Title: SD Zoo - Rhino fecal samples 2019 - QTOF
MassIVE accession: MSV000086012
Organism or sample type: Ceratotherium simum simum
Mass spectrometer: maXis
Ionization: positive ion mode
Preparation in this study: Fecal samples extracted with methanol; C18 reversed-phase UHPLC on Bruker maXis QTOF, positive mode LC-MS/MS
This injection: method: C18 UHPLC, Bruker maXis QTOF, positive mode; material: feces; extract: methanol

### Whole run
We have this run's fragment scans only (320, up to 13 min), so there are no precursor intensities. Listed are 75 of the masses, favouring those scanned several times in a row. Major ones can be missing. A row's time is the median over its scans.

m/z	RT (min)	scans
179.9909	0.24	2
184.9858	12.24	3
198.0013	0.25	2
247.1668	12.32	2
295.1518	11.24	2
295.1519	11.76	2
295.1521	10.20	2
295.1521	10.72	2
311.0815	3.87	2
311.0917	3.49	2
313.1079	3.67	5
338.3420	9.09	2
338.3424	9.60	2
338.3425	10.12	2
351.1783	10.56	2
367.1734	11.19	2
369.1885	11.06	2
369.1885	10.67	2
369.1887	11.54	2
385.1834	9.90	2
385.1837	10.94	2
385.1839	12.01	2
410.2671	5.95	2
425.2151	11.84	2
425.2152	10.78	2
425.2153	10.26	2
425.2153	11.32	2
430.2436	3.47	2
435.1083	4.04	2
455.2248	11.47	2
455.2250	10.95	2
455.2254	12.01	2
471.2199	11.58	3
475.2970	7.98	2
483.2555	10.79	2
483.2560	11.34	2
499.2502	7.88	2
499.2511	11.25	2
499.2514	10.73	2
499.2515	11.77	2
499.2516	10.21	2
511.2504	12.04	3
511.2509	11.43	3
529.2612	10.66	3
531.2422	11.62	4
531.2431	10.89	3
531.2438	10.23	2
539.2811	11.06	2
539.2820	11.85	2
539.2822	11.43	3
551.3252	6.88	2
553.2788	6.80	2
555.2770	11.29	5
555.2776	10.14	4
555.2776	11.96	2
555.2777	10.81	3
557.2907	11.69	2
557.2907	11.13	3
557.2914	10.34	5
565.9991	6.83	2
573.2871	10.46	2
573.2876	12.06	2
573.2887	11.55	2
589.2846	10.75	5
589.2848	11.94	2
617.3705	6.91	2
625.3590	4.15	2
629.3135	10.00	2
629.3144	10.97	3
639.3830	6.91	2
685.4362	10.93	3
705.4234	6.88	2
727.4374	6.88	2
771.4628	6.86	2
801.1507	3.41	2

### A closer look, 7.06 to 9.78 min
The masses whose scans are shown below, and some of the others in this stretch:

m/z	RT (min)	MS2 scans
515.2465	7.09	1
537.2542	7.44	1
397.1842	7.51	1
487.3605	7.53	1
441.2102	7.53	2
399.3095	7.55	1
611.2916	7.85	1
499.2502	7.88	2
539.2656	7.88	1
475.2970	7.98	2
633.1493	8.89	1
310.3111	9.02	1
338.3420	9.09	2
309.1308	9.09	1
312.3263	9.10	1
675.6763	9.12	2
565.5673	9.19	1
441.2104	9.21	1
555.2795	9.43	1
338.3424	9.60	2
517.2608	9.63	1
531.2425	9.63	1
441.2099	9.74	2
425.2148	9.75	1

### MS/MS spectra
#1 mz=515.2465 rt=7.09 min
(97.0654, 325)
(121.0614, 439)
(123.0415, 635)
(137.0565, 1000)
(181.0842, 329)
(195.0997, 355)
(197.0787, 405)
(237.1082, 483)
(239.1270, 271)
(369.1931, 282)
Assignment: Likely formula C23H40O11 ([M+Na]+, ion C23H40NaO11+). This scan alone may not settle the call.
Peak assignments:
- m/z 97.0654 C6H9O+
- m/z 369.1931 C19H29O7+

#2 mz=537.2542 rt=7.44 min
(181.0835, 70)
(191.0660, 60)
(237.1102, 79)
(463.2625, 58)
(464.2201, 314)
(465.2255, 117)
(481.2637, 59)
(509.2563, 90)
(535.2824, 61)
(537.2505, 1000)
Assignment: Ion formula probably C32H33N4O4+. This scan alone may not settle the call.
Peak assignments:
- m/z 464.2201 C31H30NO3+
- m/z 481.2637 C30H33N4O2+
- m/z 509.2563 C31H33N4O3+
- m/z 537.2505 C32H33N4O4+ (precursor)

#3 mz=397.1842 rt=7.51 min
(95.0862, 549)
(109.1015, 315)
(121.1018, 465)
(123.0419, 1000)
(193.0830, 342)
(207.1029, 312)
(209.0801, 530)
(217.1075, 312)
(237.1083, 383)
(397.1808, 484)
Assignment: Ion formula probably C20H29O8+. This scan alone may not settle the call.
Peak assignments:
- m/z 95.0862 C7H11+
- m/z 109.1015 C8H13+
- m/z 121.1018 C9H13+
- m/z 207.1029 C12H15O3+
- m/z 217.1075 C10H17O5+

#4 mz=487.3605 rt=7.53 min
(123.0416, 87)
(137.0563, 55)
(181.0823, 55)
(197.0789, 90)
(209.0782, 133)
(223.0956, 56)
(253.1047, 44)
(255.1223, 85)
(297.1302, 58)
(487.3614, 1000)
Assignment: Formula candidates: C25H52NaO7+ 0.16.

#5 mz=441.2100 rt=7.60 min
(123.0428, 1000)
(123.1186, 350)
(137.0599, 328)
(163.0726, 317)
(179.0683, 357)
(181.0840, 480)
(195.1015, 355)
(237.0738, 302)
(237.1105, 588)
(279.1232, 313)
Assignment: Likely formula C20H34O9 ([M+Na]+, ion C20H34NaO9+). This scan alone may not settle the call.
Peak assignments:
- m/z 237.0738 C10H14NaO5+

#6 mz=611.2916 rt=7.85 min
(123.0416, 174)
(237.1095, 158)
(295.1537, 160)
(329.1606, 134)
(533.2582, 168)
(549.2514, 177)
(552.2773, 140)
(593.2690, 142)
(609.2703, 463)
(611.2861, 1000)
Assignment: Ion formula probably C35H39N4O6+. This scan alone may not settle the call.
Peak assignments:
- m/z 329.1606 C17H21N4O3+
- m/z 533.2582 C33H33N4O3+
- m/z 549.2514 C33H33N4O4+
- m/z 611.2861 C35H39N4O6+ (precursor)
Structure candidates for C35H38N4O6 [M+H]+, most likely first:
- CCc1c2[nH]c(c1C)C=C1NC(=C3c4[nH]c(c(C)c4C(=O)C3C(=O)OC)C=c3[nH]c(c(C=O)c3CC)=C2)C(CCC(=O)O)C1C, p=0.14
- other, p=0.86

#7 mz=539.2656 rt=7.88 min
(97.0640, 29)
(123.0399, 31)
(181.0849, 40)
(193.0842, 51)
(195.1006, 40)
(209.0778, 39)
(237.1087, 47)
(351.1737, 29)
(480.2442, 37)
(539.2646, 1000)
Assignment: Not annotated.

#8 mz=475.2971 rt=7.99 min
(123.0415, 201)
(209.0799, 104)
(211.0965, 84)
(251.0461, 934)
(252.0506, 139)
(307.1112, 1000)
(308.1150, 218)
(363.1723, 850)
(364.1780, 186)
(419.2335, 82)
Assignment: [M+H]+ of C28H43O4P; best candidate, uncertain: bis(2,4-ditert-butylphenyl) hydrogen phosphate, CC(C)(C)c1ccc(OP(=O)(O)Oc2ccc(C(C)(C)C)cc2C(C)(C)C)c(C(C)(C)C)c1.
Peak assignments:
- m/z 251.0461 C12H12O4P+
- m/z 307.1112 C16H20O4P+
- m/z 363.1723 C20H28O4P+
- m/z 419.2335 C24H36O4P+
Structure candidates for C28H43O4P [M+H]+, most likely first:
- bis(2,4-ditert-butylphenyl) hydrogen phosphate, CC(C)(C)c1ccc(OP(=O)(O)Oc2ccc(C(C)(C)C)cc2C(C)(C)C)c(C(C)(C)C)c1, p=0.67
- other, p=0.33

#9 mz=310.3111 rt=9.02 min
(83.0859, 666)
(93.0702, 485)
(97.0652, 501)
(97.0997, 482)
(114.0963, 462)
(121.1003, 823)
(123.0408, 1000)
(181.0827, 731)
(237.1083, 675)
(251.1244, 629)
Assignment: Ion formula C20H40NO+; adduct and structure open. This scan alone may not settle the call. Much of the strong signal is not assigned to this ion.

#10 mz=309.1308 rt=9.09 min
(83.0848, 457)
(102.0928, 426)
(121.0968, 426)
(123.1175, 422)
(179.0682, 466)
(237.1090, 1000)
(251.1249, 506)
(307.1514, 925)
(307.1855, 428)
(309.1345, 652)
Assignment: Low-mass fragments fit 123.1175 C9H15+, 121.0968 C4H13N2O2+, 83.0848 C6H11+.

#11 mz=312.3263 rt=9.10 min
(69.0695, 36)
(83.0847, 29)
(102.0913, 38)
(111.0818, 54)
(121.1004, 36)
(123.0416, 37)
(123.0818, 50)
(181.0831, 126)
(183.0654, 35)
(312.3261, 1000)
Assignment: Ion formula C20H42NO+; adduct and structure open. This scan alone may not settle the call.

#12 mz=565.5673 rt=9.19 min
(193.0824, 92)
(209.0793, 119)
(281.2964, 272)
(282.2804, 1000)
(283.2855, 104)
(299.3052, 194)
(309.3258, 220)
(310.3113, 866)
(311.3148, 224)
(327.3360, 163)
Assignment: [M+H]+ of C36H72N2O2; probably N-[2-(hexadecanoylamino)ethyl]octadecanamide, CCCCCCCCCCCCCCCCCC(=O)NCCNC(=O)CCCCCCCCCCCCCCC or a near isomer. Class: Fatty Acyls.
Peak assignments:
- m/z 281.2964 C18H37N2+
- m/z 282.2804 C18H36NO+
- m/z 299.3052 C18H39N2O+
- m/z 309.3258 C20H41N2+
- m/z 310.3113 C20H40NO+
- m/z 327.3360 C20H43N2O+

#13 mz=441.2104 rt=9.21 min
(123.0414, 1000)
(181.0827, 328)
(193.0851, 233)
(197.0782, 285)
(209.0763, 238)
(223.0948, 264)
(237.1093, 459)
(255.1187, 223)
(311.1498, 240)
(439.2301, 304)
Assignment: Likely formula C20H34O9 ([M+Na]+, ion C20H34NaO9+). This scan alone may not settle the call.
Peak assignments:
- m/z 311.1498 C16H23O6+

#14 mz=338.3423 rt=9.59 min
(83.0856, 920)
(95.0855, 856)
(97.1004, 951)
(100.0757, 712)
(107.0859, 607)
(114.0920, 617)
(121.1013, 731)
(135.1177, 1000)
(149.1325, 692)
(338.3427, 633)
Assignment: Likely formula C22H43NO ([M+H]+, ion C22H44NO+).
Peak assignments:
- m/z 83.0856 C6H11+
- m/z 95.0855 C7H11+
- m/z 97.1004 C7H13+
- m/z 100.0757 C5H10NO+
- m/z 107.0859 C8H11+
- m/z 114.0920 C6H12NO+
- m/z 121.1013 C9H13+
- m/z 135.1177 C10H15+
- m/z 149.1325 C11H17+
- m/z 338.3427 C22H44NO+ (precursor)

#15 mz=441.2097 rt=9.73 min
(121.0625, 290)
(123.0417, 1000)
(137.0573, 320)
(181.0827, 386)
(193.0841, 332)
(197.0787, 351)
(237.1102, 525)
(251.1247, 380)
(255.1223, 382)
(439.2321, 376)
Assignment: Likely formula C20H34O9 ([M+Na]+, ion C20H34NaO9+). This scan alone may not settle the call.
Peak assignments:
- m/z 251.1247 C12H20NaO4+

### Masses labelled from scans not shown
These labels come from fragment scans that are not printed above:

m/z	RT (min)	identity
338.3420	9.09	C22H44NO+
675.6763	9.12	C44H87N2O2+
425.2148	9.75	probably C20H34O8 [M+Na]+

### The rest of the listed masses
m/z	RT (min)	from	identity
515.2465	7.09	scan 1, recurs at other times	probably C23H40O11 [M+Na]+ (perhaps background, or a peak's tail)
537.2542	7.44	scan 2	tentatively C32H33N4O4+
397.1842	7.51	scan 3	tentatively C20H29O8+
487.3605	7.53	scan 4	unknown
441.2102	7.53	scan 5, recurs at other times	probably C20H34O9 [M+Na]+ (perhaps background, or a peak's tail)
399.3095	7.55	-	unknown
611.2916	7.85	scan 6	tentatively C35H39N4O6+
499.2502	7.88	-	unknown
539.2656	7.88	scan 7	unknown
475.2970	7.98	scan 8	tentatively bis(2,4-ditert-butylphenyl) hydrogen phosphate, C28H43O4P [M+H]+, usually a lab contaminant
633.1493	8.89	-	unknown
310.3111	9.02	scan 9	probably C20H40NO+ (the spectrum may be mixed)
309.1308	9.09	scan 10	unknown
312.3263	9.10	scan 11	probably C20H42NO+
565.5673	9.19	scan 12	likely N-[2-(hexadecanoylamino)ethyl]octadecanamide or an isomer, C36H72N2O2 [M+H]+, usually a lab contaminant
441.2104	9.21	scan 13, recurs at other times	probably C20H34O9 [M+Na]+ (perhaps background, or a peak's tail)
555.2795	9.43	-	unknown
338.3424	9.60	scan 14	probably C22H43NO [M+H]+
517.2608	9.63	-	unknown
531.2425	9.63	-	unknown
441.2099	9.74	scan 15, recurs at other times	probably C20H34O9 [M+Na]+ (perhaps background, or a peak's tail)